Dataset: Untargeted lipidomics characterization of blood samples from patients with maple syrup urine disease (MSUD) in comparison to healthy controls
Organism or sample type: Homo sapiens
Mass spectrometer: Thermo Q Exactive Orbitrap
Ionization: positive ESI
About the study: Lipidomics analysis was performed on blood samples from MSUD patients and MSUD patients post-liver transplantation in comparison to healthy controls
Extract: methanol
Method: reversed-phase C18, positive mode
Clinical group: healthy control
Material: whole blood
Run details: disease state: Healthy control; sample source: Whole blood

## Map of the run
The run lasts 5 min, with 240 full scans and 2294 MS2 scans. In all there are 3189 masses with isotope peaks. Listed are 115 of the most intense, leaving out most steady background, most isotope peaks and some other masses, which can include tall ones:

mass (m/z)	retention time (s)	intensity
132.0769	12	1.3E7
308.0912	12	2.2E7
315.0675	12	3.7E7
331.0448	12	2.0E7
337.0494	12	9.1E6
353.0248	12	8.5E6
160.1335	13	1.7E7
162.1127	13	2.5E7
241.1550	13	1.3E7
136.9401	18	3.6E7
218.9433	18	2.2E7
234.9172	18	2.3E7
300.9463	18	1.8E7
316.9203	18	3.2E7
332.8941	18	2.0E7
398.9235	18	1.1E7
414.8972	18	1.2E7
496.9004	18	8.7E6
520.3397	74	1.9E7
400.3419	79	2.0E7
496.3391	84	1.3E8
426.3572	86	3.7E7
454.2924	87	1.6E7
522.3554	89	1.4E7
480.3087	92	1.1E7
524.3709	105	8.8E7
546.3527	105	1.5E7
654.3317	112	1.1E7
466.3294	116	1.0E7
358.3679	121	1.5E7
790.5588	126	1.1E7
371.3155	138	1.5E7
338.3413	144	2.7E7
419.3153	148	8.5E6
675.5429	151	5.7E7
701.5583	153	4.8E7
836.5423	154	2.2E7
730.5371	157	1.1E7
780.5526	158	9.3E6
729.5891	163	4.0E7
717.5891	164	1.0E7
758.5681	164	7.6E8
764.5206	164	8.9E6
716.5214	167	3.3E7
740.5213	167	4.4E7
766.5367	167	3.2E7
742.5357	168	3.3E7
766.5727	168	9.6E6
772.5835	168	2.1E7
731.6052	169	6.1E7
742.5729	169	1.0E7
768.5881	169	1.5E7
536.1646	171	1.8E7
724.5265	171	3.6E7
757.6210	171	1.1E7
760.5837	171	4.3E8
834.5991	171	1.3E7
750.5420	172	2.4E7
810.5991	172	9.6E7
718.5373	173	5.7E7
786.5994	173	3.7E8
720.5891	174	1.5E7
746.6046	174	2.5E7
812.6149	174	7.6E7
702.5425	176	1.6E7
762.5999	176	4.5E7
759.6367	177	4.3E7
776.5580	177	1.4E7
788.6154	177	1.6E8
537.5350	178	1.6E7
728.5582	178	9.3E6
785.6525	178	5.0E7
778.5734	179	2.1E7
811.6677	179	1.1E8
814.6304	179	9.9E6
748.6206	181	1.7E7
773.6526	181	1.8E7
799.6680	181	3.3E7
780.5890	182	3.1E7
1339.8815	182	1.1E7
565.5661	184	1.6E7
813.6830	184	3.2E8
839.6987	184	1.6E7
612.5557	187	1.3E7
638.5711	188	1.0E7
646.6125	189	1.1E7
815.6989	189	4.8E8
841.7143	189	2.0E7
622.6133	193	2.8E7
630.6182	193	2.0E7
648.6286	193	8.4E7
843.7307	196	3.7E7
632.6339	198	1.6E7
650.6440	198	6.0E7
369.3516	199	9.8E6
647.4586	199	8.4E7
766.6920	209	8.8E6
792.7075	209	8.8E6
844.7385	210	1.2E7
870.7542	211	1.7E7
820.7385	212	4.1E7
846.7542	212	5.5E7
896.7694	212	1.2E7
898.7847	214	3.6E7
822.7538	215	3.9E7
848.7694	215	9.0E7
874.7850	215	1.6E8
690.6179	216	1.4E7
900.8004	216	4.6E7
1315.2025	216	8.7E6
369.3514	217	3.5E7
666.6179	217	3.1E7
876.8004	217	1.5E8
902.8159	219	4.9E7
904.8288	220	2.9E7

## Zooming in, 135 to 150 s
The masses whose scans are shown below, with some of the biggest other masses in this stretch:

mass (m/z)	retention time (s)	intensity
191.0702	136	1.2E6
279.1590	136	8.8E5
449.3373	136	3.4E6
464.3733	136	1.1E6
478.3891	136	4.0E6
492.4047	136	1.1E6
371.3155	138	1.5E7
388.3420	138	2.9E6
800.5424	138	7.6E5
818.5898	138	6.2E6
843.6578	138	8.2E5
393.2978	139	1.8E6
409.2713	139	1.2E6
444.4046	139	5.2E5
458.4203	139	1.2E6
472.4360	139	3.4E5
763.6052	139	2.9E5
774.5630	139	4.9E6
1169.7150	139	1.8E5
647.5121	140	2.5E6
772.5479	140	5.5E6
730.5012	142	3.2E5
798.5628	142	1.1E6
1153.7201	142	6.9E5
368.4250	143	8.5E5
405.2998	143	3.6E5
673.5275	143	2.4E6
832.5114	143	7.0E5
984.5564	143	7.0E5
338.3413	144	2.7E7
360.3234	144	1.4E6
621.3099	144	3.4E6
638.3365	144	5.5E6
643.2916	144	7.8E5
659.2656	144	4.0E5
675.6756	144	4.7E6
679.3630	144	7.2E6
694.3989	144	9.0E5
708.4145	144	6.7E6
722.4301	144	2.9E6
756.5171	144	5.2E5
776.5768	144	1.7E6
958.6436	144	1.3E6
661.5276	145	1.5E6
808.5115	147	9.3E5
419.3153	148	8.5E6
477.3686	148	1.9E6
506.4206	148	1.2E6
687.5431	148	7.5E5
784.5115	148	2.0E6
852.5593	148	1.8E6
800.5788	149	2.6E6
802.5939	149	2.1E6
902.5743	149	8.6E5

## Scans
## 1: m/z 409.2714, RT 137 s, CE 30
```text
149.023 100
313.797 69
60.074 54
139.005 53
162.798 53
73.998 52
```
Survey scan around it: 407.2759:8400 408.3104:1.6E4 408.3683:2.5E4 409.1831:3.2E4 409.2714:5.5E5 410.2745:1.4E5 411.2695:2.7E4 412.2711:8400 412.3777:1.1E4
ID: Composition C22H42KO4+; not identified further. Another ion of the same compound would help confirm this. Some main peaks are unassigned, so the spectrum may be mixed.

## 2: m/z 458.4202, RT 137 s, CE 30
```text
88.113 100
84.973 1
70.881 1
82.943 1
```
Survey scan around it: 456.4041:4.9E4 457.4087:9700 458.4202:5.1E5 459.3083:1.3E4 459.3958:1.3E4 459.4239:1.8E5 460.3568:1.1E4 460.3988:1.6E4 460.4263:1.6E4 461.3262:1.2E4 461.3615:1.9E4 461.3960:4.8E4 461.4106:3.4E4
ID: Best ion formula, uncertain: C27H56NO4+. This scan alone may not settle the call. Estimated probability 0.89.
Peak assignments:
88.113 = C5H14N+

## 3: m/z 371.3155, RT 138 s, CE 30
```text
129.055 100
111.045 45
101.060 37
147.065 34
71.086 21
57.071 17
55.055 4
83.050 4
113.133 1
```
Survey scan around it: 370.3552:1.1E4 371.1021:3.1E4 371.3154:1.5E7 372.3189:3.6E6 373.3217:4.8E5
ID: Appears at about the same time as scan 1, and together they fit one molecule, C22H42O4, as [M+K]+ there and [M+H]+ here. Neutral formula C22H42O4 ([M+H]+); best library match Di(2-ethylhexyl) adipate, SMILES C(=O)(CCCCC(=O)OCC(CC)CCCC)OCC(CC)CCCC. Stereochemistry is not determined. Belongs to Fatty Acyls.
Peak assignments:
55.055 = C4H7+
57.071 = C4H9+ from *CCCC
71.086 = C5H11+
83.050 = C5H7O+
101.060 = C5H9O2+
111.045 = C6H7O2+
129.055 = C6H9O3+
147.065 = C6H11O4+

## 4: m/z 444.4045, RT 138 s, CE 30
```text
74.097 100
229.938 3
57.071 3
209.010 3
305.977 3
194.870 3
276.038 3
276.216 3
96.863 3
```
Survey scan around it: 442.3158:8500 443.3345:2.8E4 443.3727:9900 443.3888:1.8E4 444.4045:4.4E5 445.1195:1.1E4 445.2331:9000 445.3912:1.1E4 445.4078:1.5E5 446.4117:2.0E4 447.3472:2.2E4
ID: Best ion formula, uncertain: C26H54NO4+. Estimated probability 0.59.

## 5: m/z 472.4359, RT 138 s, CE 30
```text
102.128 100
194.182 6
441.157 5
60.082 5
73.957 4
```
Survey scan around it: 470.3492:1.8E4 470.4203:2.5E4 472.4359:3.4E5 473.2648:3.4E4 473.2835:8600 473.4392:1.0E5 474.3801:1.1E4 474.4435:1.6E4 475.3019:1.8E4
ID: Best ion formula, uncertain: C28H58NO4+. Estimated probability 0.50.
Peak assignments:
60.082 = C3H10N+
102.128 = C6H16N+

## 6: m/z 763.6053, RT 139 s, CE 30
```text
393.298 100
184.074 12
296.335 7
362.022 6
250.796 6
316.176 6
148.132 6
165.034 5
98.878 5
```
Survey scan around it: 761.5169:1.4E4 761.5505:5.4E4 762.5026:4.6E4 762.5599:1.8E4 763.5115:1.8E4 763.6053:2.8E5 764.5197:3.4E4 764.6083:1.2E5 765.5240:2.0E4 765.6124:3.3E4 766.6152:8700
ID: Appears at about the same time as scan 3, and the two masses fit one molecule, C22H42O4, as [M+H]+ there and [2M+Na]+ here. So this ion is probably C44H84NaO8+.

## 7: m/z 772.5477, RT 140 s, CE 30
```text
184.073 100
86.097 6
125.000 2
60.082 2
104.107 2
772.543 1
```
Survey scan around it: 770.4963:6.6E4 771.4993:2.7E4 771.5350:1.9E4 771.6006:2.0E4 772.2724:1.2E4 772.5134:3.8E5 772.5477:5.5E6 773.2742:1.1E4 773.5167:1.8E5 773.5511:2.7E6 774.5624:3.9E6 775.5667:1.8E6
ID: Best ion formula, uncertain: C42H79NO9P+. Estimated probability 0.87. Class: Glycerophospholipids.
Peak assignments:
86.097 = C5H12N+

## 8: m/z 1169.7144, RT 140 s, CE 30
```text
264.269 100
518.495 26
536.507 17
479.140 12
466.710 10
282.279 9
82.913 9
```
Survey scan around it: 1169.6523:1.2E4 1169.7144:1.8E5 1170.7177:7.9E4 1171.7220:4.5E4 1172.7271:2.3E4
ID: Best ion formula, uncertain: C57H105N2O22+.

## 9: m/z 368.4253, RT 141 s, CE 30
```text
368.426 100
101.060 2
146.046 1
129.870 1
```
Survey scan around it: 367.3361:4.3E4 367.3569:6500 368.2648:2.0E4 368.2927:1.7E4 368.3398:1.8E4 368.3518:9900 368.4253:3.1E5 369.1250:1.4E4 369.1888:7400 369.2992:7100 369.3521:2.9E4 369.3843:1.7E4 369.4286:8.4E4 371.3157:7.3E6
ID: Best ion formula, uncertain: C25H54N+.

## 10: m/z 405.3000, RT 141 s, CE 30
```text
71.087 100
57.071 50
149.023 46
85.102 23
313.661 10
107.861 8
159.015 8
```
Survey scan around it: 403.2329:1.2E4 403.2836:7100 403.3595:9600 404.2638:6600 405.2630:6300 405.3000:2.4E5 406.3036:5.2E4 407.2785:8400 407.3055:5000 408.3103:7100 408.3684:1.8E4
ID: Ion C25H41O4+, likely [M+H]+ of C25H40O4; structure open. Estimated probability 0.95. Class: Benzene and substituted derivatives.
Peak assignments:
57.071 = C4H9+
71.087 = C5H11+
85.102 = C6H13+
149.023 = C8H5O3+
Structure candidates for C25H40O4 [M+H]+, most likely first:
1-O-heptyl 2-O-(8-methylnonyl) benzene-1,2-dicarboxylate, CCCCCCCOC(=O)c1ccccc1C(=O)OCCCCCCCC(C)C 20%
CC(C)CCCCCCCOC(=O)c1ccccc1C(=O)OCCCCC(C)C (in silico) 10%
CC(C)CCCCCCOC(=O)c1ccccc1C(=O)OCCCCCC(C)C 5%
CCCCCCCCCCOC(=O)c1ccccc1C(=O)OC(C(C)C)C(C)C 4%
none of these 61%

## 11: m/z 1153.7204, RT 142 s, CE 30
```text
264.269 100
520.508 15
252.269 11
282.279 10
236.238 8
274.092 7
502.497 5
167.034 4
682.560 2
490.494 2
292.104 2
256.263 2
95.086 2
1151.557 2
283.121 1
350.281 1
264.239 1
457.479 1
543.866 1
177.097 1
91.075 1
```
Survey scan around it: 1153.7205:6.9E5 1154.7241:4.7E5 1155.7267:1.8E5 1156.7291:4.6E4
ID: Best ion formula, uncertain: C57H105N2O21+. The call may need more than this one scan.

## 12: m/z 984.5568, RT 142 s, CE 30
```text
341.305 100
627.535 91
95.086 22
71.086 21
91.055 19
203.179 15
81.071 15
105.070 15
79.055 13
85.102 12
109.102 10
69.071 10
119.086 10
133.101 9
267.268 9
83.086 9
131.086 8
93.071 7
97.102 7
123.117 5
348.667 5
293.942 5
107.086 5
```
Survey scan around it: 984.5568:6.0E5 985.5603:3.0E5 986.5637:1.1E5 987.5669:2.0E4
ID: Best ion formula, uncertain: C47H88NO16P2+. Another ion of the same compound would help confirm this.

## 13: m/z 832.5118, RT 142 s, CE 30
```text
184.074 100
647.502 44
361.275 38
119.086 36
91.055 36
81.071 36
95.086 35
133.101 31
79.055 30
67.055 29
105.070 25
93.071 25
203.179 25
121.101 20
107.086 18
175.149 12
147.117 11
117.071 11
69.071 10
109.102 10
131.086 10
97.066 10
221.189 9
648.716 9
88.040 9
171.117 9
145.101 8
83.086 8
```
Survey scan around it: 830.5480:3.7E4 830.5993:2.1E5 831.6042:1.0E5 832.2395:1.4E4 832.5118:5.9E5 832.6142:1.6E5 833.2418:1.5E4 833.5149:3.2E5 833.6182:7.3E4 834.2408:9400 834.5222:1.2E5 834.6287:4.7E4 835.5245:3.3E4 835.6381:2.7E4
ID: Likely the lipid PS 40:8 (C46H74NO10P, [M+H]+). Estimated probability 0.74.
Peak assignments:
67.055 = C5H7+
69.071 = C5H9+
79.055 = C6H7+
81.071 = C6H9+
83.086 = C6H11+
88.040 = C3H6NO2+
91.055 = C7H7+
93.071 = C7H9+
95.086 = C7H11+
97.066 = C6H9O+
105.070 = C8H9+
107.086 = C8H11+
109.102 = C8H13+
117.071 = C9H9+
119.086 = C9H11+
121.101 = C9H13+
131.086 = C10H11+
133.101 = C10H13+
145.101 = C11H13+
147.117 = C11H15+
175.149 = C13H19+
184.074 = C5H15NO4P+
361.275 = C23H37O3+

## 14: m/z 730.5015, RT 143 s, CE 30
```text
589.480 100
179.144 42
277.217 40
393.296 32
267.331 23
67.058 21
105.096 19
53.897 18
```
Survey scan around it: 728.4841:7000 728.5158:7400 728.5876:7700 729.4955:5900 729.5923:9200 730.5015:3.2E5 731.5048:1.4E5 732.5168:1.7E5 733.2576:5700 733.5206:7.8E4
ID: Best ion formula, uncertain: C39H73NO9P+. Estimated probability 0.72. Class: Glycerophospholipids.
Peak assignments:
179.144 = C12H19O+
277.217 = C18H29O2+
589.480 = C37H66O3P+

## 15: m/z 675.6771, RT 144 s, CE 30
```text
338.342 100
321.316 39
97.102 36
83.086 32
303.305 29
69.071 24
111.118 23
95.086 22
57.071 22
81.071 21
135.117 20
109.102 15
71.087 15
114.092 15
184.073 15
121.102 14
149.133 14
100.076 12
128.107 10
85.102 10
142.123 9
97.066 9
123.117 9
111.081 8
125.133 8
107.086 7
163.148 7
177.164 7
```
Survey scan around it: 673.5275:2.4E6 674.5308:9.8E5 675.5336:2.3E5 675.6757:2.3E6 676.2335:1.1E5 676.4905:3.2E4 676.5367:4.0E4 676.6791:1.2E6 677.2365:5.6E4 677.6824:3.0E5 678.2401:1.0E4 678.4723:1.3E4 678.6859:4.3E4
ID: Composition C44H87N2O2+; not identified further. Estimated probability 0.99. Class: Fatty Acyls.
Peak assignments:
57.071 = C4H9+
69.071 = C5H9+
71.087 = C5H11+
81.071 = C6H9+
83.086 = C6H11+
85.102 = C6H13+
95.086 = C7H11+
97.066 = C6H9O+
97.102 = C7H13+
100.076 = C5H10NO+
107.086 = C8H11+
109.102 = C8H13+
111.081 = C7H11O+
111.118 = C8H15+
114.092 = C6H12NO+
121.102 = C9H13+
123.117 = C9H15+
125.133 = C9H17+
128.107 = C7H14NO+
135.117 = C10H15+
142.123 = C8H16NO+
149.133 = C11H17+
163.148 = C12H19+

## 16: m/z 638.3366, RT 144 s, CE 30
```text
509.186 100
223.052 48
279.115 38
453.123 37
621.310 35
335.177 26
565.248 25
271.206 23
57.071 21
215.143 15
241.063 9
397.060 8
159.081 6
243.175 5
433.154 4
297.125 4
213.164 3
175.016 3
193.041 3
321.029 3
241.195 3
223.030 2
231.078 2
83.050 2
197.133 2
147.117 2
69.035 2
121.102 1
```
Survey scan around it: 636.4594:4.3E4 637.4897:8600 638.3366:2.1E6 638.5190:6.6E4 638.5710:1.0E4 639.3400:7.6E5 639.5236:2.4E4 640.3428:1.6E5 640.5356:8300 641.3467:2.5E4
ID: Composition C33H54NO7P2+; not identified further. Another ion of the same compound would help confirm this.

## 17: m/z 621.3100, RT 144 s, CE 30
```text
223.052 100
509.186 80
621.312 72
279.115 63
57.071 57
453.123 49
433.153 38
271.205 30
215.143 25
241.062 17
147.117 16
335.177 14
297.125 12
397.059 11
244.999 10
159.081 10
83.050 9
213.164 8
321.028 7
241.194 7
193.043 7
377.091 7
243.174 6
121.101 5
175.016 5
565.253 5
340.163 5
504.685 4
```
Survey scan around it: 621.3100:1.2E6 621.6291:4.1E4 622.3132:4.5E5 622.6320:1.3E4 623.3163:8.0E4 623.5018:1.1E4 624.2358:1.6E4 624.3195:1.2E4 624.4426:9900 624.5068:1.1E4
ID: Elutes with scan 16, and the two masses fit one molecule, C33H50O7P2, as [M+NH4]+ there and [M+H]+ here. That would make the ion C33H51O7P2+.

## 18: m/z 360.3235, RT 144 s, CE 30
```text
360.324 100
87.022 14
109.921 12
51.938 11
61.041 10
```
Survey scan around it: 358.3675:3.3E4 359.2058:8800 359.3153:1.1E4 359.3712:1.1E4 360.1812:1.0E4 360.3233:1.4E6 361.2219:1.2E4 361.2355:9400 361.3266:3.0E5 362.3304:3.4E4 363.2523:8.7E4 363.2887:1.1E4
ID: Composition C22H43NNaO+; not identified further. Another ion of the same compound would help confirm this.

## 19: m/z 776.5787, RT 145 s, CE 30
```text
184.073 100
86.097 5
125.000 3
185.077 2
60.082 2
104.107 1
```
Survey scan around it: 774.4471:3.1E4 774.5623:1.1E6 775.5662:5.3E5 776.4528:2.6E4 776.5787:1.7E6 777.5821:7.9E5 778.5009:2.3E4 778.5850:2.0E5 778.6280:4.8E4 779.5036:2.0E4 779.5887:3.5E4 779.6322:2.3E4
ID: Likely the lipid PC 34:1;O (C42H82NO9P, [M+H]+). Estimated probability 0.74.
Peak assignments:
86.097 = C5H12N+
184.073 = C5H15NO4P+

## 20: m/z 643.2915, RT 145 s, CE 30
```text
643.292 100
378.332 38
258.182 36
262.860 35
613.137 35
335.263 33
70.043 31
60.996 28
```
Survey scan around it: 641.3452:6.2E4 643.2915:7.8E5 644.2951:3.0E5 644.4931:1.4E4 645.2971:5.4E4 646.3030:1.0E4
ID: Appears at about the same time as scan 16, and the two masses fit one molecule, C33H50O7P2, as [M+NH4]+ there and [M+Na]+ here. That would make the ion C33H50NaO7P2+.

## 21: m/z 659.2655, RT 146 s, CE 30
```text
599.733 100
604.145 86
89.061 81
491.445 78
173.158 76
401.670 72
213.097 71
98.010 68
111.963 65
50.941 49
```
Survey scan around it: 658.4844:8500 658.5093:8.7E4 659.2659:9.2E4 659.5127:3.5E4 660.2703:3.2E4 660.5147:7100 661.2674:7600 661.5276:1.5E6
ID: Appears at about the same time as scan 16, and together they fit one molecule, C33H50O7P2, as [M+NH4]+ there and [M+K]+ here. That would make the ion C33H50KO7P2+.

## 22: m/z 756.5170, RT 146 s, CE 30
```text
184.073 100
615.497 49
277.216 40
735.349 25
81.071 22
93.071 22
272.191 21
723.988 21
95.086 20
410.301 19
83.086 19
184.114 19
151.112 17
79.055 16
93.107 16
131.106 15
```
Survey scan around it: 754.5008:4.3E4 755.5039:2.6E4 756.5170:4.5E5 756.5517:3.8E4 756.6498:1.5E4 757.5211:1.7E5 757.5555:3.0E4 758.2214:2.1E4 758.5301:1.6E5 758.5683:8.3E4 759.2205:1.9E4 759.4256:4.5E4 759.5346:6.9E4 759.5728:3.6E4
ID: Best ion formula, uncertain: C41H75NO9P+. Estimated probability 0.71.
Peak assignments:
79.055 = C6H7+
81.071 = C6H9+
83.086 = C6H11+
93.071 = C7H9+
95.086 = C7H11+
151.112 = C10H15O+
184.073 = C5H15NO4P+
184.114 = C13H14N+

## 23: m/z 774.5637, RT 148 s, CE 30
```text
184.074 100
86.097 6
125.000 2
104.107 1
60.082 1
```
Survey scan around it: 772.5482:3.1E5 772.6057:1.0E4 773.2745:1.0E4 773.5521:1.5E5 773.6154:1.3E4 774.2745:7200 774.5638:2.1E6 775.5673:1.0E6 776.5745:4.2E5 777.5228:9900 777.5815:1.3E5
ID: Likely the lipid PC 34:2;O (C42H80NO9P, [M+H]+). Estimated probability 0.86.
Peak assignments:
86.097 = C5H12N+
184.074 = C5H15NO4P+

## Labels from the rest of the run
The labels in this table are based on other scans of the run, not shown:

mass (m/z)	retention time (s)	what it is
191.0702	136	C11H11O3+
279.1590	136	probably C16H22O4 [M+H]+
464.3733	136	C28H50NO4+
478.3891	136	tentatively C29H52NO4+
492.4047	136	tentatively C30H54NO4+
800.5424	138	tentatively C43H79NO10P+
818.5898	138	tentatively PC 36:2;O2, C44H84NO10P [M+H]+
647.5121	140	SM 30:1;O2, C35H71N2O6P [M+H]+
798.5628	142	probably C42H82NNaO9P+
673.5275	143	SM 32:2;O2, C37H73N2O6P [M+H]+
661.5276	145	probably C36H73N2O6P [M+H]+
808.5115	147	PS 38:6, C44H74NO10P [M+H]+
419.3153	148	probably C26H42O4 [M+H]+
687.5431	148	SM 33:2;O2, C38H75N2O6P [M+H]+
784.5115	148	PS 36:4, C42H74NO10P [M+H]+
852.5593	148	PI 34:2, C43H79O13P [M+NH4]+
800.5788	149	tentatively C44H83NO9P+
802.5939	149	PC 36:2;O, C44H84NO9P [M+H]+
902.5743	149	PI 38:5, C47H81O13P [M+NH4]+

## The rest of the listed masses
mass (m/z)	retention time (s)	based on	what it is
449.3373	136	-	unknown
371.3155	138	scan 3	putatively Di(2-ethylhexyl) adipate, C22H42O4 [M+H]+, usually a lab contaminant
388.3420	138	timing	probably [M+NH4]+ of the molecule that gives 371.3155 (putatively Di(2-ethylhexyl) adipate), usually a lab contaminant
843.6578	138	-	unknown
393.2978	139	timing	probably [M+Na]+ of the molecule that gives 371.3155 (putatively Di(2-ethylhexyl) adipate), usually a lab contaminant
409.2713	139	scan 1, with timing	probably [M+K]+ of the molecule that gives 371.3155 (putatively Di(2-ethylhexyl) adipate), usually a lab contaminant
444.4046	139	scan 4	tentatively C26H54NO4+
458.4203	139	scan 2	tentatively C27H56NO4+
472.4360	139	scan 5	tentatively C28H58NO4+
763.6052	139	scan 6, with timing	probably [2M+Na]+ of the molecule that gives 371.3155 (putatively Di(2-ethylhexyl) adipate), usually a lab contaminant
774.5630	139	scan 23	likely PC 34:2;O, C42H80NO9P [M+H]+
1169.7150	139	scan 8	tentatively C57H105N2O22+
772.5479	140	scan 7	tentatively C42H79NO9P+
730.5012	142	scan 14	tentatively C39H73NO9P+
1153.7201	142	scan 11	tentatively C57H105N2O21+
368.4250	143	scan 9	tentatively C25H54N+
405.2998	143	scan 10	probably C25H40O4 [M+H]+
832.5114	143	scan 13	likely PS 40:8, C46H74NO10P [M+H]+
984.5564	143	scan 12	tentatively C47H88NO16P2+
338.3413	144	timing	probably [M+H]+ of the molecule that gives 360.3234 (C22H43NO)
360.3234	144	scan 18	probably C22H43NNaO+, which with 338.3413 and 675.6756 fits [M+Na]+ of C22H43NO
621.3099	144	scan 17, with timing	probably [M+H]+ of the molecule that gives 638.3365 (C33H50O7P2)
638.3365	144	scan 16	probably C33H54NO7P2+, which with 621.3099, 643.2916 and 659.2656 fits [M+NH4]+ of C33H50O7P2
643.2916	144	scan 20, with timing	probably [M+Na]+ of the molecule that gives 638.3365 (C33H50O7P2)
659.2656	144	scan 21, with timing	probably [M+K]+ of the molecule that gives 638.3365 (C33H50O7P2)
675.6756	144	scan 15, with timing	probably [2M+H]+ of the molecule that gives 360.3234 (C22H43NO)
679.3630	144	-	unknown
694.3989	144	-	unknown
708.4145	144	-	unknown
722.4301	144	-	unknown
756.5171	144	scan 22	tentatively C41H75NO9P+
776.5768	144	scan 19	likely PC 34:1;O, C42H82NO9P [M+H]+
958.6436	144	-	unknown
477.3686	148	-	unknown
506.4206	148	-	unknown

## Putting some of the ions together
- At 138 s, 5 masses probably come from one molecule, putatively Di(2-ethylhexyl) adipate (C22H42O4), usually a lab contaminant: 371.3155 [M+H]+, 393.2978 [M+Na]+, 388.3420 [M+NH4]+, 409.2713 [M+K]+ and 763.6052 [2M+Na]+.
- At 144 s, 4 masses probably come from one molecule, C33H50O7P2: 638.3365 [M+NH4]+, 621.3099 [M+H]+, 643.2916 [M+Na]+ and 659.2656 [M+K]+.
- At 144 s, 3 masses probably come from one molecule, C22H43NO: 360.3234 [M+Na]+, 338.3413 [M+H]+ and 675.6756 [2M+H]+.